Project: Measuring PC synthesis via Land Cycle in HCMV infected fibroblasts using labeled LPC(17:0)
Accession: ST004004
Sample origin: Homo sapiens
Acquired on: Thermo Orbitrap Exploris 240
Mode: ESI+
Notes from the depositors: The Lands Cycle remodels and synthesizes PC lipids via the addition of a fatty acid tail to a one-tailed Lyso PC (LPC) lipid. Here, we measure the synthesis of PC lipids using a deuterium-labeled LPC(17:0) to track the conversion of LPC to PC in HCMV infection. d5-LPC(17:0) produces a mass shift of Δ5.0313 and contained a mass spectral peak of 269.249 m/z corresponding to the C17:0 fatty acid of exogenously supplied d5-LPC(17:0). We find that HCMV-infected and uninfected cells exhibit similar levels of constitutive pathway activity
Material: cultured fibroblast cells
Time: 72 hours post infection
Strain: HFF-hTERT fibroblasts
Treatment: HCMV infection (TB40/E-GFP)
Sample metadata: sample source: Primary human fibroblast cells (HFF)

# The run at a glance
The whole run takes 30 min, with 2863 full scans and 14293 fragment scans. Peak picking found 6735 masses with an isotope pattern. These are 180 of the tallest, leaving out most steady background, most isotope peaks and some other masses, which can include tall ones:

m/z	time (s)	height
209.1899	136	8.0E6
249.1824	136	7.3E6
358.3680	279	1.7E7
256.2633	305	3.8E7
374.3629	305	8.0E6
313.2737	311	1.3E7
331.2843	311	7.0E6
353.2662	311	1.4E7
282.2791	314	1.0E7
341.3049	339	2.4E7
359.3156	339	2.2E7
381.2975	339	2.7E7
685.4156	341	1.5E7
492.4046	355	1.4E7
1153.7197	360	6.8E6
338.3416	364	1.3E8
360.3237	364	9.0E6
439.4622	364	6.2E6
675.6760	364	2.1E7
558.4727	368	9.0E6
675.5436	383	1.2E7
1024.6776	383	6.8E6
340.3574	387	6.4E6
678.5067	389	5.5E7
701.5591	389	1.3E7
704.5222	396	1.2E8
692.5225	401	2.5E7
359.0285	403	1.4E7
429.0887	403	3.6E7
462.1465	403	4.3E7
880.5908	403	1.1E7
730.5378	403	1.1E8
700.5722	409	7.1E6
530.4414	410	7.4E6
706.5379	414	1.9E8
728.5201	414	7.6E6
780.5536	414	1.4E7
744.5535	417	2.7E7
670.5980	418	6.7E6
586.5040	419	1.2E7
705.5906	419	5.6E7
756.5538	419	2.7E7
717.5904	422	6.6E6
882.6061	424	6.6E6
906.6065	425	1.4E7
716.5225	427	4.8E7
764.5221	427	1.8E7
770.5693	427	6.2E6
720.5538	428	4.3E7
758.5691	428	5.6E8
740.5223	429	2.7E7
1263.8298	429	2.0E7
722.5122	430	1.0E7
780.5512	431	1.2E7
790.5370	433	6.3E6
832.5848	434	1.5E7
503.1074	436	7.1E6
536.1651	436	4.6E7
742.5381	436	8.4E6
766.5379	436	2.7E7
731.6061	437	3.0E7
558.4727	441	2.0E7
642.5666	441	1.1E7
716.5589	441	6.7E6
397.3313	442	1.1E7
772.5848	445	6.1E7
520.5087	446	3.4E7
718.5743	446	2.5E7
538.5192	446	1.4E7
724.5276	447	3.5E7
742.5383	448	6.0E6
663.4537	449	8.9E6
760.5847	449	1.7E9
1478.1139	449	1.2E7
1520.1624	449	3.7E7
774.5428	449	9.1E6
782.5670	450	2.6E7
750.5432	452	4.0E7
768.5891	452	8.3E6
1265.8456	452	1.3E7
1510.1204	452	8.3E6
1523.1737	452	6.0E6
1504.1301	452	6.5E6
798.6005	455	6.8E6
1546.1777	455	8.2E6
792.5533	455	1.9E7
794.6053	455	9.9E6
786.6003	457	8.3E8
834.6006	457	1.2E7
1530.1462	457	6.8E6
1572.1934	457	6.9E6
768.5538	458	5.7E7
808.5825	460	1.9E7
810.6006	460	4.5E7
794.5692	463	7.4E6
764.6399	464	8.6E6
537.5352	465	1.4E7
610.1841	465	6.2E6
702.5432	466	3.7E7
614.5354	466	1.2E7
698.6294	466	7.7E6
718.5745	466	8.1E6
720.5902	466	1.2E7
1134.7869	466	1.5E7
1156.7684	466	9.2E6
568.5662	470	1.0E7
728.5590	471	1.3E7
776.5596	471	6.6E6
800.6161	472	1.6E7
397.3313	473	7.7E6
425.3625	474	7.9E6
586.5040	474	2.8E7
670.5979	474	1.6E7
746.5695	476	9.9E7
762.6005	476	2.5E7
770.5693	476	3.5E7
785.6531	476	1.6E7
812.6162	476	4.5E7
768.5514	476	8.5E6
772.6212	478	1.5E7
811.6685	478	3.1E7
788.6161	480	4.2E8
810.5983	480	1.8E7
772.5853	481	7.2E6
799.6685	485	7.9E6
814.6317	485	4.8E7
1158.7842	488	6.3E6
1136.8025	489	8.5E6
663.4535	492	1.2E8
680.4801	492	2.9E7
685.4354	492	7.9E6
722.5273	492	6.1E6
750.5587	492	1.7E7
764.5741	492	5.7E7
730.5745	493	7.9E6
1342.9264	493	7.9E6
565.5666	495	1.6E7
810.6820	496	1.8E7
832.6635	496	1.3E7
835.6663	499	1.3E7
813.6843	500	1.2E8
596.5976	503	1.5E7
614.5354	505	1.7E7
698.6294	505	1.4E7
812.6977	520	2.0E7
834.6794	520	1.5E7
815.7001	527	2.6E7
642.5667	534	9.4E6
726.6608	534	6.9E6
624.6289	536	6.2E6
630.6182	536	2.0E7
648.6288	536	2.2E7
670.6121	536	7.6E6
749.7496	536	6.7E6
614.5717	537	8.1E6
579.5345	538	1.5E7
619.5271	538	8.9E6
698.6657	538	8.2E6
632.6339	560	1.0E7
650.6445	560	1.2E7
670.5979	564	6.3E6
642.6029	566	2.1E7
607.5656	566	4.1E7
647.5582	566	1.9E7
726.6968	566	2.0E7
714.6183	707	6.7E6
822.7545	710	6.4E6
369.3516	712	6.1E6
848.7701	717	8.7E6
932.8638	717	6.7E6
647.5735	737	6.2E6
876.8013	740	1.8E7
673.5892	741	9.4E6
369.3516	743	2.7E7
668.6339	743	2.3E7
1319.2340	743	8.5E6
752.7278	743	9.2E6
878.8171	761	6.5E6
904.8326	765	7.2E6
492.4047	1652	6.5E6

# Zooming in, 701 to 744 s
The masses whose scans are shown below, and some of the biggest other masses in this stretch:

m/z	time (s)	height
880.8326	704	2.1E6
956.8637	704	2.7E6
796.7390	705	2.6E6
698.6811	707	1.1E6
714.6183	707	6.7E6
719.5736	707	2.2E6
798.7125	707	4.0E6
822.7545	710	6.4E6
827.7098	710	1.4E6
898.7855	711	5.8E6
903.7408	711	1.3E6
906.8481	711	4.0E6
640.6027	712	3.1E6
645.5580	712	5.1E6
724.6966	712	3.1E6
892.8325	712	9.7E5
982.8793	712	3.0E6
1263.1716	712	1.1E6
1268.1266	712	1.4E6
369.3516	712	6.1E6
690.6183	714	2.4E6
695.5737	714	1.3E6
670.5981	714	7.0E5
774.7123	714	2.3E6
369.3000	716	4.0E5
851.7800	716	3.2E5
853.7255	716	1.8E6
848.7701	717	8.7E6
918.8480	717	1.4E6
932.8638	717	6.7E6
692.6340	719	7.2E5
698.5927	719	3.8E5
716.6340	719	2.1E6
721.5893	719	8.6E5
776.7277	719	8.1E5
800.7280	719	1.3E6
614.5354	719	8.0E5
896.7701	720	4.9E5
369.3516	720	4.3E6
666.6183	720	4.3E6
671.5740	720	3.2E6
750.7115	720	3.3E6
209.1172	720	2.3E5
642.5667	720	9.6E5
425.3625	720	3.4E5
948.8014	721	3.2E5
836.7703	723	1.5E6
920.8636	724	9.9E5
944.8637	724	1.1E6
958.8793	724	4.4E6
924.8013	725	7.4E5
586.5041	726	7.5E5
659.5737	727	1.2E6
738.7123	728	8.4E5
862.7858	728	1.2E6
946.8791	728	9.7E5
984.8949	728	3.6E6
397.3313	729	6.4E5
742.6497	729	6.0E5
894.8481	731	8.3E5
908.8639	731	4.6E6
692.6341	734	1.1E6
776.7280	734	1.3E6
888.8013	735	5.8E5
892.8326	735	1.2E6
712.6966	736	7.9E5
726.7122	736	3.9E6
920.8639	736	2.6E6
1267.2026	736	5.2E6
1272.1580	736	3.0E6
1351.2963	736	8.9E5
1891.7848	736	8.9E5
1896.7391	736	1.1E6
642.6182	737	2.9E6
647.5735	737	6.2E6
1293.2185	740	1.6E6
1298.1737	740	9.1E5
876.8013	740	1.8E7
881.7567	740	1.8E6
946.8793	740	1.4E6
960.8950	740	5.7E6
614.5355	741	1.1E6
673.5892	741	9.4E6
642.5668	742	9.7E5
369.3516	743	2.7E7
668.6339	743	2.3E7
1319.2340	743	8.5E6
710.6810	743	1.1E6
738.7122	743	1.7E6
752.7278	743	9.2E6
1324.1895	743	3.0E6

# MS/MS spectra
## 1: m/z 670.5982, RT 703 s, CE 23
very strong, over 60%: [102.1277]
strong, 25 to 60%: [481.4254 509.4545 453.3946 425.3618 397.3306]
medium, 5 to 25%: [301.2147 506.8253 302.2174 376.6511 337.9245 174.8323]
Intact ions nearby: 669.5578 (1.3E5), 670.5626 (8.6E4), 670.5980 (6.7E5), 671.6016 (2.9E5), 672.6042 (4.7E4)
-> The ion is C40H80NO6+. Likely class: Glycerolipids.
Peak assignments:
  397.3306 C24H45O4+
  425.3618 C26H49O4+
  453.3946 C28H53O4+
  481.4254 C30H57O4+

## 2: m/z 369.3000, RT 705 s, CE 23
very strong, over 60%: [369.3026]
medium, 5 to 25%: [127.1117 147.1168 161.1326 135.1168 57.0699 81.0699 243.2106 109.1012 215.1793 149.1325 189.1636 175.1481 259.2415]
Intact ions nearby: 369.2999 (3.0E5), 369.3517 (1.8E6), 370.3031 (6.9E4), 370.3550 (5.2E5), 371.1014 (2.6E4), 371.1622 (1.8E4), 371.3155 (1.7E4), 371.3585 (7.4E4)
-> The ion is C22H41O4+. May be an in-source fragment.
Peak assignments:
  57.0699 C4H9+
  81.0699 C6H9+
  109.1012 C8H13+
  127.1117 C8H15O+
  135.1168 C10H15+
  147.1168 C11H15+
  149.1325 C11H17+
  161.1326 C12H17+
  175.1481 C13H19+
  189.1636 C14H21+
  259.2415 C19H31+
  369.3026 precursor

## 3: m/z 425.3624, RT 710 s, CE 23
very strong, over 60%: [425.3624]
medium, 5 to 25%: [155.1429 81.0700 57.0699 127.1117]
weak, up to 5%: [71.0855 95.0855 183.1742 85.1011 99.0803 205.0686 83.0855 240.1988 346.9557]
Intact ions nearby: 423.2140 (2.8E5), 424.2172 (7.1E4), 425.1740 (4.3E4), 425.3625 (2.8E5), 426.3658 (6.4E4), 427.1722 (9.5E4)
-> The ion is C26H49O4+. May be an in-source fragment.
Peak assignments:
  57.0699 C4H9+
  71.0855 C5H11+
  81.0700 C6H9+
  83.0855 C6H11+
  85.1011 C6H13+
  95.0855 C7H11+
  99.0803 C6H11O+
  127.1117 C8H15O+
  155.1429 C10H19O+
  183.1742 C12H23O+
  425.3624 precursor

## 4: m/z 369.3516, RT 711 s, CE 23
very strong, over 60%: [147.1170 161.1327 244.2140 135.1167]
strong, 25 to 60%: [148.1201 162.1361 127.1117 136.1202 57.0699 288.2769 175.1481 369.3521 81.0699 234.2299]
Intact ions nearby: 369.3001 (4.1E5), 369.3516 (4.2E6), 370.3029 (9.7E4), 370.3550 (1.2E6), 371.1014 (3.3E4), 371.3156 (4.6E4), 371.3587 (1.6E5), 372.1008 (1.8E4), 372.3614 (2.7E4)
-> The ion is C27H45+. May be an in-source fragment.
Peak assignments:
  57.0699 C4H9+
  81.0699 C6H9+
  135.1167 C10H15+
  147.1170 C11H15+
  161.1327 C12H17+
  175.1481 C13H19+
  369.3521 precursor

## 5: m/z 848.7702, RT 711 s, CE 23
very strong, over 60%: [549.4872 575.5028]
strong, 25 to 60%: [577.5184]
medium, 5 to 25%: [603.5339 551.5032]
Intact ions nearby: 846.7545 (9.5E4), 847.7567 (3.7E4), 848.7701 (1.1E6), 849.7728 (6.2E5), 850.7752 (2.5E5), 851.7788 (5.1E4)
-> triacylglycerol; TG 50:2; C53H98O6; [M+NH4]+.
Peak assignments:
  549.4872 C35H65O4+
  551.5032 C35H67O4+
  575.5028 C37H67O4+
  577.5184 C37H69O4+
  603.5339 C39H71O4+

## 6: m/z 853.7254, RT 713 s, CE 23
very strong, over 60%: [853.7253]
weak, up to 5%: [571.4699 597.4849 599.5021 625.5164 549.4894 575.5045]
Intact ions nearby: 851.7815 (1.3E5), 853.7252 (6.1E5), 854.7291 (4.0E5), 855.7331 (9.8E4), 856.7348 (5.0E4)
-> Appears at about the same time as scan 5, and together they fit one molecule, C53H98O6, as [M+NH4]+ there and [M+Na]+ here. The ion is then C53H98NaO6+.
Peak assignments:
  571.4699 C35H64NaO4+
  575.5045 C37H67O4+
  597.4849 C37H66NaO4+
  625.5164 C39H70NaO4+
  853.7253 precursor

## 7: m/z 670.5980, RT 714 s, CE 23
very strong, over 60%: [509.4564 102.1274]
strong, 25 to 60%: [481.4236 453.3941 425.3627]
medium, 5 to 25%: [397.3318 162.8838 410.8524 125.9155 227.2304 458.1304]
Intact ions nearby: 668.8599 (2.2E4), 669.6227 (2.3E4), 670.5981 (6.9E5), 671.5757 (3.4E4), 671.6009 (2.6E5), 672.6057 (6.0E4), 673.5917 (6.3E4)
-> The ion is C40H80NO6+. Likely class: Glycerolipids.
Peak assignments:
  397.3318 C24H45O4+
  425.3627 C26H49O4+
  453.3941 C28H53O4+
  481.4236 C30H57O4+
  509.4564 C32H61O4+

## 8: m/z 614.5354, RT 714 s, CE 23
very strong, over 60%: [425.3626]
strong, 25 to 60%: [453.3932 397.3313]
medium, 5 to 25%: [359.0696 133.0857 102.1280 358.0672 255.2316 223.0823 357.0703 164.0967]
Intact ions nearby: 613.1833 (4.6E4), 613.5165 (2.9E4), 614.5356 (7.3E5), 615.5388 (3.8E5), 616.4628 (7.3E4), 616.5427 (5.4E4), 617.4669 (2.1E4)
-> Ion C36H72NO6+, likely [M+NH4]+ of C36H68O6; structure open. Likely class: Glycerolipids.
Peak assignments:
  255.2316 C16H31O2+
  397.3313 C24H45O4+
  425.3626 C26H49O4+
  453.3932 C28H53O4+

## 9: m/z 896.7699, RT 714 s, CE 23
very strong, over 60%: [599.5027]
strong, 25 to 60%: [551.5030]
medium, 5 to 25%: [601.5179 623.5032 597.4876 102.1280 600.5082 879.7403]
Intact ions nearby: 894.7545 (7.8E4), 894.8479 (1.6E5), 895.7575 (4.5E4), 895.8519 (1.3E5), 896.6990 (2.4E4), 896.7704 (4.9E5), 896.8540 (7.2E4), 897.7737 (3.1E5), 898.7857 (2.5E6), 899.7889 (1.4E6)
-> [M+NH4]+ of TG 54:6, C57H98O6 (rule-based lipid annotation).
Peak assignments:
  102.1280 C6H16N+
  551.5030 C35H67O4+
  597.4876 C39H65O4+
  599.5027 C39H67O4+
  601.5179 C39H69O4+
  623.5032 C41H67O4+

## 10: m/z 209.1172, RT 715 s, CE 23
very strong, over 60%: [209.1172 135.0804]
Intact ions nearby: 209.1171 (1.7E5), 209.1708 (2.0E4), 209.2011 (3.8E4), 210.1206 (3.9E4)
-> The ion is C12H17O3+.
Peak assignments:
  135.0804 C9H11O+ (C3H6O2 lost)
  209.1172 precursor

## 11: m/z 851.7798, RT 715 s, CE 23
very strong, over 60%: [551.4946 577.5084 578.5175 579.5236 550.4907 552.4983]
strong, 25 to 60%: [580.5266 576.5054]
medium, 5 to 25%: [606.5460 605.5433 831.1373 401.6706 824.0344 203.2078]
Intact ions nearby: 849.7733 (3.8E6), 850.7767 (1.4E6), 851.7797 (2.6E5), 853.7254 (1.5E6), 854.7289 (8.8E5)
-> Tentative composition C52H103N2O6+. Another ion of the same compound would help confirm this.

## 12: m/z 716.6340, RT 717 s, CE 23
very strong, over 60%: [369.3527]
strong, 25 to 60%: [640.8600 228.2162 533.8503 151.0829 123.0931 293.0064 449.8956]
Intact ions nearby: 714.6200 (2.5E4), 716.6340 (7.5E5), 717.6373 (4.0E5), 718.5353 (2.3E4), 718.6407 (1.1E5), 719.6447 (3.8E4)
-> Level 3: CE 22:5 | C49H78O2 | [M+NH4]+. Double-bond position and branching are not determined.

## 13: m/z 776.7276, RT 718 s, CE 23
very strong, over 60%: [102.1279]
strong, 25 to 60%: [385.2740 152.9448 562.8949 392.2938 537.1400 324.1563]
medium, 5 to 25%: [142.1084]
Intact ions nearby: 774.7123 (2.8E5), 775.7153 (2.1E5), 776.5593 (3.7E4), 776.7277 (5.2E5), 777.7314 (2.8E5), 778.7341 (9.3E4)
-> No formula scored well. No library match.

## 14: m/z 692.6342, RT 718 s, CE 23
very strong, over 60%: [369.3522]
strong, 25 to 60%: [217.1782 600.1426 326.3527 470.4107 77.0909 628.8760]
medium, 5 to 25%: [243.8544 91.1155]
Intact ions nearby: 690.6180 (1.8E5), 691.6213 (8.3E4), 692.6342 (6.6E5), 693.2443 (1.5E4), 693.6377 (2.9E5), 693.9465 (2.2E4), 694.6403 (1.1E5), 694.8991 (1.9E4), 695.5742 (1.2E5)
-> Lipid: CE 20:3 (C47H78O2, [M+NH4]+).
Peak assignments:
  369.3522 C27H45+
  470.4107 C32H54O2+•

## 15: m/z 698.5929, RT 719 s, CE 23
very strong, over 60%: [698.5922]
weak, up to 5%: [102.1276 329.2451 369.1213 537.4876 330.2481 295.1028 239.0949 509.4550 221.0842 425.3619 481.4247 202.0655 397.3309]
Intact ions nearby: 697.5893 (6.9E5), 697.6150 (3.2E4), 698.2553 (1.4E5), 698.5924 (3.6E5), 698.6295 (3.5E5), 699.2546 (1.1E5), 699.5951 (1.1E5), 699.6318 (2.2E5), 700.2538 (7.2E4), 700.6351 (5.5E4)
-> Tentative composition C47H78NaO2+. The selected precursor is its M+1 isotope peak. The spectrum may be mixed.

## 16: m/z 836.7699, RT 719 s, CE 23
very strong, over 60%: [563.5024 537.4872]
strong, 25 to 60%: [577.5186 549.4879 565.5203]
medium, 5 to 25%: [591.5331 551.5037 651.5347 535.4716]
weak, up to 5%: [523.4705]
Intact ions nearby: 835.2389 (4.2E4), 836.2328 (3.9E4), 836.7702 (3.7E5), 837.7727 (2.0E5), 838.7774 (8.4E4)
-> [M+NH4]+ of TG 49:1, C52H98O6 (rule-based lipid annotation).
Peak assignments:
  523.4705 C33H63O4+
  535.4716 C34H63O4+
  537.4872 C34H65O4+
  549.4879 C35H65O4+
  551.5037 C35H67O4+
  563.5024 C36H67O4+
  565.5203 C36H69O4+
  577.5186 C37H69O4+
  591.5331 C38H71O4+

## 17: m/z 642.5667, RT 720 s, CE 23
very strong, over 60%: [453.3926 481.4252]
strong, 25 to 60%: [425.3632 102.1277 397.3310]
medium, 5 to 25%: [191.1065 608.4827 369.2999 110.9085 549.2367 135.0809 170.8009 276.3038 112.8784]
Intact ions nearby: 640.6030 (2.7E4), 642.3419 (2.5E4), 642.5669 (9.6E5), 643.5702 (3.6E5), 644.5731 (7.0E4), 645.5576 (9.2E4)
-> The ion is C38H76NO6+. Likely class: Glycerolipids.
Peak assignments:
  135.0809 C9H11O+
  191.1065 C12H15O2+
  369.2999 C22H41O4+
  397.3310 C24H45O4+
  425.3632 C26H49O4+
  453.3926 C28H53O4+
  481.4252 C30H57O4+

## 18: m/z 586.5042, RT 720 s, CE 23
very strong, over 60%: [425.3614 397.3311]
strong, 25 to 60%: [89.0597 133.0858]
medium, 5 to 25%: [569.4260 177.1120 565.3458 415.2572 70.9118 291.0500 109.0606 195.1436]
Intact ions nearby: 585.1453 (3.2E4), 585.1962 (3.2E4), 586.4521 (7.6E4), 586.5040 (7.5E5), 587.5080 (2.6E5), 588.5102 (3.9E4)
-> Tentative composition C34H68NO6+.
Peak assignments:
  397.3311 C24H45O4+
  425.3614 C26H49O4+

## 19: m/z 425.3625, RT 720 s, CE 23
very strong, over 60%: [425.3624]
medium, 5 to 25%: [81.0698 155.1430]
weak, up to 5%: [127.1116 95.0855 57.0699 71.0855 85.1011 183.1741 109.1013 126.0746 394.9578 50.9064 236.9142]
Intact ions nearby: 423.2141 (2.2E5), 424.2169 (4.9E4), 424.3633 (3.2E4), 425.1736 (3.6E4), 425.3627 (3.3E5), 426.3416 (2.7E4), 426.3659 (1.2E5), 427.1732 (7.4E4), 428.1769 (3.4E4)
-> The ion is C26H49O4+. May be an in-source fragment.
Peak assignments:
  57.0699 C4H9+
  71.0855 C5H11+
  81.0698 C6H9+
  85.1011 C6H13+
  95.0855 C7H11+
  109.1013 C8H13+
  127.1116 C8H15O+
  155.1430 C10H19O+
  183.1741 C12H23O+
  425.3624 precursor

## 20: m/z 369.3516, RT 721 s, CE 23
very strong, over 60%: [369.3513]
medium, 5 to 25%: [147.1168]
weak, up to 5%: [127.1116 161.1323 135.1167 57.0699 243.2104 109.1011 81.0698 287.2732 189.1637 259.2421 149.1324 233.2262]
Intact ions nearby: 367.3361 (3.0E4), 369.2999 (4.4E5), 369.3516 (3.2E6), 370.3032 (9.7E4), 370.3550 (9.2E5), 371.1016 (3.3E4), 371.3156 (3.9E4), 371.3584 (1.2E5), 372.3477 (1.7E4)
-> The ion is C27H45+. May be an in-source fragment.
Peak assignments:
  57.0699 C4H9+
  81.0698 C6H9+
  109.1011 C8H13+
  135.1167 C10H15+
  147.1168 C11H15+
  149.1324 C11H17+
  161.1323 C12H17+
  189.1637 C14H21+
  233.2262 C17H29+
  243.2104 C18H27+
  259.2421 C19H31+
  287.2732 C21H35+ (C6H10 lost)
  369.3513 precursor

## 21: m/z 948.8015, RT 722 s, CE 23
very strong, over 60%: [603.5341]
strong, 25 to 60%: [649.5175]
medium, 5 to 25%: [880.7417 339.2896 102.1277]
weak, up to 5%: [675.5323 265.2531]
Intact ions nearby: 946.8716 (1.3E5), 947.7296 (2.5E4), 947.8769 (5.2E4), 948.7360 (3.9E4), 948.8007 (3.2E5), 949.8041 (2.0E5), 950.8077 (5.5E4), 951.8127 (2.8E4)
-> Lipid: TG 58:8 (C61H102O6, [M+NH4]+). Sum composition; the individual chains are not resolved.
Peak assignments:
  102.1277 C6H16N+
  265.2531 C18H33O+
  339.2896 C21H39O3+
  603.5341 C39H71O4+
  649.5175 C43H69O4+
  675.5323 C45H71O4+

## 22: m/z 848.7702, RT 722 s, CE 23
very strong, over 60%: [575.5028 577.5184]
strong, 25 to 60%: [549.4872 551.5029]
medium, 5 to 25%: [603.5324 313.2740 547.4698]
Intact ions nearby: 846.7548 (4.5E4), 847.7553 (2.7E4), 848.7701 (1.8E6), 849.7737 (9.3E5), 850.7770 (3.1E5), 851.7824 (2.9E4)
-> Level 3: TG 50:2 | C53H98O6 | [M+NH4]+.
Peak assignments:
  313.2740 C19H37O3+
  549.4872 C35H65O4+
  551.5029 C35H67O4+
  575.5028 C37H67O4+
  577.5184 C37H69O4+

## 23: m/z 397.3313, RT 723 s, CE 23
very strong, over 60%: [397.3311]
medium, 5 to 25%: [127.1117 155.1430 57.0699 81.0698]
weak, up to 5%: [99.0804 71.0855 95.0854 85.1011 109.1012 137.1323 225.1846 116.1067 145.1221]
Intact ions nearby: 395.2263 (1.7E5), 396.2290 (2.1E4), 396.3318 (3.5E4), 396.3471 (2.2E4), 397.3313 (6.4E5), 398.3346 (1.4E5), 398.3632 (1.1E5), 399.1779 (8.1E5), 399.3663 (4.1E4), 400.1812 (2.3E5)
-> The ion is C24H45O4+. Likely class: Fatty Acyls. May be an in-source fragment.
Peak assignments:
  57.0699 C4H9+
  71.0855 C5H11+
  81.0698 C6H9+
  85.1011 C6H13+
  95.0854 C7H11+
  99.0804 C6H11O+
  109.1012 C8H13+
  127.1117 C8H15O+
  137.1323 C10H17+
  145.1221 C8H17O2+
  155.1430 C10H19O+
  225.1846 C14H25O2+
  397.3311 precursor

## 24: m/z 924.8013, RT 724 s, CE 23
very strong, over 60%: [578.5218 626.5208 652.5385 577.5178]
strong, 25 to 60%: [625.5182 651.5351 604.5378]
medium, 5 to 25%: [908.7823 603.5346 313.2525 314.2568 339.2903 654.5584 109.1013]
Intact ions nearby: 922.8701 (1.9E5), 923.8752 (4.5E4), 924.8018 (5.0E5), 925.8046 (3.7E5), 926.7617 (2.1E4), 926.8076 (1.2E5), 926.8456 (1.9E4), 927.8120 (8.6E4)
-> Level 3: TG 56:6 | C59H102O6 | [M+NH4]+.
Peak assignments:
  109.1013 C8H13+
  313.2525 C22H33O+
  577.5178 C37H69O4+
  603.5346 C39H71O4+
  625.5182 C41H69O4+
  651.5351 C43H71O4+
  908.7823 C59H104O6+•

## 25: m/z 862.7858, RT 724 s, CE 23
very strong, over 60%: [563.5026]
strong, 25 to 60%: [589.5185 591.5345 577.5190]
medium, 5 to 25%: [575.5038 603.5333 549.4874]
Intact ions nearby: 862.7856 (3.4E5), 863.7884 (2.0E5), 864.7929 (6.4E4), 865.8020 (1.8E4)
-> Level 3: TG 51:2 | C54H100O6 | [M+NH4]+. Sum composition; the individual chains are not resolved.
Peak assignments:
  549.4874 C35H65O4+
  563.5026 C36H67O4+
  575.5038 C37H67O4+
  577.5190 C37H69O4+
  589.5185 C38H69O4+
  591.5345 C38H71O4+
  603.5333 C39H71O4+

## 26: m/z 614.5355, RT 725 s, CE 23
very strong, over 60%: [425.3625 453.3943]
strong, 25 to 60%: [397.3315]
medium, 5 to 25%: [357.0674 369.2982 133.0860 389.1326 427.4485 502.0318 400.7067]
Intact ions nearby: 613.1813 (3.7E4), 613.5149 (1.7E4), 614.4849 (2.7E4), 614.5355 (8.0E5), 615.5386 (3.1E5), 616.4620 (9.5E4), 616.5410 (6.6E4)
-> Ion C36H72NO6+, likely [M+NH4]+ of C36H68O6; structure open. Likely class: Glycerolipids.
Peak assignments:
  397.3315 C24H45O4+
  425.3625 C26H49O4+
  453.3943 C28H53O4+

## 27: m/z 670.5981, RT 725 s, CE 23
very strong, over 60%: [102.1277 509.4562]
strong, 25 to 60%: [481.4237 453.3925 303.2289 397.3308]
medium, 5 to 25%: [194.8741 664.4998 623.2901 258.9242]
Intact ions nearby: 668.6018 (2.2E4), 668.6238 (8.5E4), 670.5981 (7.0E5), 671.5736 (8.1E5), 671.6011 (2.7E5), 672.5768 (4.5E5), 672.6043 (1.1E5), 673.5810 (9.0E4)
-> The ion is C40H80NO6+. Likely class: Glycerolipids.
Peak assignments:
  397.3308 C24H45O4+
  453.3925 C28H53O4+
  481.4237 C30H57O4+
  509.4562 C32H61O4+

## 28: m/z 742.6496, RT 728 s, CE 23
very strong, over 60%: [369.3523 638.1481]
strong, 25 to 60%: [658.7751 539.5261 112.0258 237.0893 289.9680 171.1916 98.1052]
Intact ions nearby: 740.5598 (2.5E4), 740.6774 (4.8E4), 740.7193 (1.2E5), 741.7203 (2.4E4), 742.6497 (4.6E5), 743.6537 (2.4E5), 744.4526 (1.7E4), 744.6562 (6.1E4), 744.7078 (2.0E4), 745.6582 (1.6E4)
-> [M+NH4]+ of CE 24:6, C51H80O2 (rule-based lipid annotation).
Peak assignments:
  369.3523 C27H45+

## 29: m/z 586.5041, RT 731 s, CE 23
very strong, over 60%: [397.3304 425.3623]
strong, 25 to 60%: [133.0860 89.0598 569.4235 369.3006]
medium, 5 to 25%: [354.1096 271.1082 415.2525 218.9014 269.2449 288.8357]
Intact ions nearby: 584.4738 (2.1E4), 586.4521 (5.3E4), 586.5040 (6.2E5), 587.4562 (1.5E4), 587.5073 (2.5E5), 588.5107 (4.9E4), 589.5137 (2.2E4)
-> Tentative composition C34H68NO6+.
Peak assignments:
  369.3006 C22H41O4+
  397.3304 C24H45O4+
  425.3623 C26H49O4+

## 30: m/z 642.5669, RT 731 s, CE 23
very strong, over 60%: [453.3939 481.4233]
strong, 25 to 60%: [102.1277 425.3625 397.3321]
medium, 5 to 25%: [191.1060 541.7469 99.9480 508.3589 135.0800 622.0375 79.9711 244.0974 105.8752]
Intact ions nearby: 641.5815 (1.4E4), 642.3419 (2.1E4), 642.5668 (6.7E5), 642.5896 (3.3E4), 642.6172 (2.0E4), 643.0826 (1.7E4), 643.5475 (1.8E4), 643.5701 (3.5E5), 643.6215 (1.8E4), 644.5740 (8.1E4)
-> The ion is C38H76NO6+. Likely class: Glycerolipids.
Peak assignments:
  135.0800 C9H11O+
  191.1060 C12H15O2+
  397.3321 C24H45O4+
  425.3625 C26H49O4+
  453.3939 C28H53O4+

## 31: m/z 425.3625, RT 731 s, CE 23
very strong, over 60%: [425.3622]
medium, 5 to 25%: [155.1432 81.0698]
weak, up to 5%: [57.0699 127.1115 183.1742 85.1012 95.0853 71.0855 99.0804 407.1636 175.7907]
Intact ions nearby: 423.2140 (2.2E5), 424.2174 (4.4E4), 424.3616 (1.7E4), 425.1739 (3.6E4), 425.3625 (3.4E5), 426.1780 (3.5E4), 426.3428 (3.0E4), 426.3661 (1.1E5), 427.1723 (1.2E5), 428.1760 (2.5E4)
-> The ion is C26H49O4+. May be an in-source fragment.
Peak assignments:
  57.0699 C4H9+
  71.0855 C5H11+
  81.0698 C6H9+
  85.1012 C6H13+
  95.0853 C7H11+
  99.0804 C6H11O+
  127.1115 C8H15O+
  155.1432 C10H19O+
  183.1742 C12H23O+
  425.3622 precursor

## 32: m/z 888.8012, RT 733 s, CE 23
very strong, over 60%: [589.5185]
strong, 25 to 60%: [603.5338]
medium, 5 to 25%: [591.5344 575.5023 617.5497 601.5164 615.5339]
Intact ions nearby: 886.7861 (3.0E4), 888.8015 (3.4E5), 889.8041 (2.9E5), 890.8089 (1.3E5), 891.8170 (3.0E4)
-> Ion C56H106NO6+, likely [M+NH4]+ of C56H102O6; structure open. Likely class: Glycerolipids.
Peak assignments:
  575.5023 C37H67O4+
  589.5185 C38H69O4+
  591.5344 C38H71O4+
  603.5338 C39H71O4+
  615.5339 C40H71O4+
  617.5497 C40H73O4+

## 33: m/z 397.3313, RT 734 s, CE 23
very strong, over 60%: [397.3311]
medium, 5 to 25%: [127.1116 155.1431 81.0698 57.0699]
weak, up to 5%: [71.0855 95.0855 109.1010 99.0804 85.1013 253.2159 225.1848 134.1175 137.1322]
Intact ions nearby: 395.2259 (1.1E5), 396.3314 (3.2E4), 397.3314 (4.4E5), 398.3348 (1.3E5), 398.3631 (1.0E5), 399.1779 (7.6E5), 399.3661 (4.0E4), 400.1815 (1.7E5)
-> The ion is C24H45O4+. Likely class: Fatty Acyls. May be an in-source fragment.
Peak assignments:
  57.0699 C4H9+
  71.0855 C5H11+
  81.0698 C6H9+
  85.1013 C6H13+
  95.0855 C7H11+
  99.0804 C6H11O+
  109.1010 C8H13+
  127.1116 C8H15O+
  137.1322 C10H17+
  155.1431 C10H19O+
  225.1848 C14H25O2+
  253.2159 C16H29O2+
  397.3311 precursor

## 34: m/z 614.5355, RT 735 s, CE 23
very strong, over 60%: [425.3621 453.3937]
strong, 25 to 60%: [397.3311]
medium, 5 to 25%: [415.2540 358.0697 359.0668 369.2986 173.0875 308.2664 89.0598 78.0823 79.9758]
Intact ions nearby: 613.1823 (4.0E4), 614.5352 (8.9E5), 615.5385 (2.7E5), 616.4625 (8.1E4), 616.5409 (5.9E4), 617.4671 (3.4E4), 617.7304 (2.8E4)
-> Ion C36H72NO6+, likely [M+NH4]+ of C36H68O6; structure open. Likely class: Glycerolipids.
Peak assignments:
  397.3311 C24H45O4+
  425.3621 C26H49O4+
  453.3937 C28H53O4+

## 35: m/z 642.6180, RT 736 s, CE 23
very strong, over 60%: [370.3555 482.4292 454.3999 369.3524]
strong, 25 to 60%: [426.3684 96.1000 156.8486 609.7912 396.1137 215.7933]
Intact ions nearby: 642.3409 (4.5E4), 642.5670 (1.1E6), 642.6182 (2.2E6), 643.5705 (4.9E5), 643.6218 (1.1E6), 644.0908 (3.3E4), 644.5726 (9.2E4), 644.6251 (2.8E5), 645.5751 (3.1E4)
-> Fragments are those of a cholesteryl ester. Mass fits CE 16:0, C43H76O2, as [M+NH4]+.
Peak assignments:
  369.3524 C27H45+

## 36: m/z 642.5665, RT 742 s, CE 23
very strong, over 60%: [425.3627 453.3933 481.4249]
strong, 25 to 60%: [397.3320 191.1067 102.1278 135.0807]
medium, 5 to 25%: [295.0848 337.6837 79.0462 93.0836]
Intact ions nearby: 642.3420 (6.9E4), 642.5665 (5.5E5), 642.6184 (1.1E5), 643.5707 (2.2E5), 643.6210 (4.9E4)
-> The ion is C38H76NO6+. Likely class: Glycerolipids.
Peak assignments:
  135.0807 C9H11O+
  191.1067 C12H15O2+
  397.3320 C24H45O4+
  425.3627 C26H49O4+
  453.3933 C28H53O4+
  481.4249 C30H57O4+

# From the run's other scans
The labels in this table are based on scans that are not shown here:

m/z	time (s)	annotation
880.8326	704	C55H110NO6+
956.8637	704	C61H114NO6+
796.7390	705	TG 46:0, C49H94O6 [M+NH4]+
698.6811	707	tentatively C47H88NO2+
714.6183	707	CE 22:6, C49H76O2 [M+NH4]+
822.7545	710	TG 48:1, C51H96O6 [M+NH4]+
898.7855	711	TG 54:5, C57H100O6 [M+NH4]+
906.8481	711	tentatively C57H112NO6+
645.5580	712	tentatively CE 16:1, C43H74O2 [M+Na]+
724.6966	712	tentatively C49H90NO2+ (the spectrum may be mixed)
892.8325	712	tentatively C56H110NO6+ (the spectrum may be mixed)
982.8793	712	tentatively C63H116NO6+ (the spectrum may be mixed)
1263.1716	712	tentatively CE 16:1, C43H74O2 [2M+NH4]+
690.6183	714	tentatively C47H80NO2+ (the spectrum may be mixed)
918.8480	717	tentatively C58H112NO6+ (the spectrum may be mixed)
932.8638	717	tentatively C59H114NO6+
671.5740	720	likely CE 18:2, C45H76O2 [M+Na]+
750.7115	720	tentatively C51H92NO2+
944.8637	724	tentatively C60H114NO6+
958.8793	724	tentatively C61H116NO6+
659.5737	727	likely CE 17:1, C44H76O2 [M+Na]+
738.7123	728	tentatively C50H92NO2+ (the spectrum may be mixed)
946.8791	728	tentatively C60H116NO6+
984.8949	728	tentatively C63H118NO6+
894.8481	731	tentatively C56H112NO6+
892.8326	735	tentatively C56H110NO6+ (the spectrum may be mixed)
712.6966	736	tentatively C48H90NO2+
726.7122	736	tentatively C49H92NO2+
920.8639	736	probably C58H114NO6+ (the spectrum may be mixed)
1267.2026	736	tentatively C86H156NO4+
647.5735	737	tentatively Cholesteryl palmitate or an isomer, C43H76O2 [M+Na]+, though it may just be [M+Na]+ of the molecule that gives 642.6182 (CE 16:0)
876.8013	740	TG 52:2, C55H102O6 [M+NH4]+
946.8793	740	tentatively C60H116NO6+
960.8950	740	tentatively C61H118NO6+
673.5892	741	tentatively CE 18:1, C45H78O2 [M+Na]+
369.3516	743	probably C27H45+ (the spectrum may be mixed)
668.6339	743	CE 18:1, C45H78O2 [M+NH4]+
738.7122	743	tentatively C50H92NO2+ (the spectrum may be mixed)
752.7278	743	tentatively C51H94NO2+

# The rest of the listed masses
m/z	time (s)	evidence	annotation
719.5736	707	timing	probably [M+Na]+ of the molecule that gives 714.6183 (CE 22:6)
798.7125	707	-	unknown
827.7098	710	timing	probably [M+Na]+ of the molecule that gives 822.7545 (TG 48:1)
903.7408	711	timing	probably [M+Na]+ of the molecule that gives 898.7855 (TG 54:5)
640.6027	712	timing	probably [M+NH4]+ of the molecule that gives 645.5580 (tentatively CE 16:1)
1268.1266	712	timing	probably [2M+Na]+ of the molecule that gives 645.5580 (tentatively CE 16:1)
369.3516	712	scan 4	C27H45+
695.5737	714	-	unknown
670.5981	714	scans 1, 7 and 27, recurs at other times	C40H80NO6+ (perhaps background, or a peak's tail)
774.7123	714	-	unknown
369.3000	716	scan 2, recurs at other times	C22H41O4+ (perhaps background, or a peak's tail)
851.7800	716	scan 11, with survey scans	probably an isotope peak of 848.7701, and not the ion that its scan alone suggests
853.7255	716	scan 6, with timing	probably [M+Na]+ of the molecule that gives 848.7701 (TG 50:2)
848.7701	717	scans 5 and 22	TG 50:2, C53H98O6 [M+NH4]+
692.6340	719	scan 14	CE 20:3, C47H78O2 [M+NH4]+
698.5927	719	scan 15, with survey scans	probably an isotope peak of 697.5895
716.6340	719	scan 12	CE 22:5, C49H78O2 [M+NH4]+
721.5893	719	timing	probably [M+Na]+ of the molecule that gives 716.6340 (CE 22:5)
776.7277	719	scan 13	unknown
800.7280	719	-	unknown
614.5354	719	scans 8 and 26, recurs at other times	probably C36H68O6 [M+NH4]+ (perhaps background, or a peak's tail)
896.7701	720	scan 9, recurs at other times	TG 54:6, C57H98O6 [M+NH4]+ (perhaps background, or a peak's tail)
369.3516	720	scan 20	C27H45+
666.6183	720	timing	probably [M+NH4]+ of the molecule that gives 671.5740 (likely CE 18:2)
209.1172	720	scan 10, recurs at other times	C12H17O3+ (perhaps background, or a peak's tail)
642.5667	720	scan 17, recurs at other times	C38H76NO6+ (perhaps background, or a peak's tail)
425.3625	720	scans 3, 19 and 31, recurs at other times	C26H49O4+ (perhaps background, or a peak's tail)
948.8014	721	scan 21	TG 58:8, C61H102O6 [M+NH4]+
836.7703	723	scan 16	TG 49:1, C52H98O6 [M+NH4]+
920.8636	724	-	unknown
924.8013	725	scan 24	TG 56:6, C59H102O6 [M+NH4]+
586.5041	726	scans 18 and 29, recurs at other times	tentatively C34H68NO6+ (perhaps background, or a peak's tail)
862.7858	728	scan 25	TG 51:2, C54H100O6 [M+NH4]+
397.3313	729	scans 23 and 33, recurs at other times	C24H45O4+ (perhaps background, or a peak's tail)
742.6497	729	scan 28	CE 24:6, C51H80O2 [M+NH4]+
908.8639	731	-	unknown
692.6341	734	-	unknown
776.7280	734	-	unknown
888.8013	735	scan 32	probably C56H102O6 [M+NH4]+
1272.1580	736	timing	probably [2M+Na]+ of the molecule that gives 642.6182 (CE 16:0)
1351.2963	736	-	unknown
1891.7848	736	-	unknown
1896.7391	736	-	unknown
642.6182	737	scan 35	CE 16:0, C43H76O2 [M+NH4]+
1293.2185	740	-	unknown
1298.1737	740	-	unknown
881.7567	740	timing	probably [M+Na]+ of the molecule that gives 876.8013 (TG 52:2)
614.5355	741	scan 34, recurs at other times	probably C36H68O6 [M+NH4]+ (perhaps background, or a peak's tail)
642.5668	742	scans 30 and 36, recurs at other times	C38H76NO6+ (perhaps background, or a peak's tail)
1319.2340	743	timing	probably [2M+NH4]+ of the molecule that gives 668.6339 (CE 18:1)
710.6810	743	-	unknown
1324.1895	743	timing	probably [2M+Na]+ of the molecule that gives 668.6339 (CE 18:1)

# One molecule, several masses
- At 707 s, 2 masses probably come from one molecule, CE 22:6 (C49H76O2): 714.6183 [M+NH4]+ and 719.5736 [M+Na]+.
- At 710 s, 2 masses probably come from one molecule, TG 48:1 (C51H96O6): 822.7545 [M+NH4]+ and 827.7098 [M+Na]+.
- At 711 s, 2 masses probably come from one molecule, TG 54:5 (C57H100O6): 898.7855 [M+NH4]+ and 903.7408 [M+Na]+.
- At 712 s, 3 masses probably come from one molecule, tentatively CE 16:1 (C43H74O2): 645.5580 [M+Na]+, 640.6027 [M+NH4]+ and 1268.1266 [2M+Na]+.
- At 717 s, 2 masses probably come from one molecule, TG 50:2 (C53H98O6): 848.7701 [M+NH4]+ and 853.7255 [M+Na]+.
- At 719 s, 2 masses probably come from one molecule, CE 22:5 (C49H78O2): 716.6340 [M+NH4]+ and 721.5893 [M+Na]+.
- At 720 s, 2 masses probably come from one molecule, likely CE 18:2 (C45H76O2): 671.5740 [M+Na]+ and 666.6183 [M+NH4]+.
- At 737 s, 2 masses probably come from one molecule, CE 16:0 (C43H76O2): 642.6182 [M+NH4]+ and 1272.1580 [2M+Na]+.
- At 740 s, 2 masses probably come from one molecule, TG 52:2 (C55H102O6): 876.8013 [M+NH4]+ and 881.7567 [M+Na]+.
- At 743 s, 3 masses probably come from one molecule, CE 18:1 (C45H78O2): 668.6339 [M+NH4]+, 1324.1895 [2M+Na]+ and 1319.2340 [2M+NH4]+.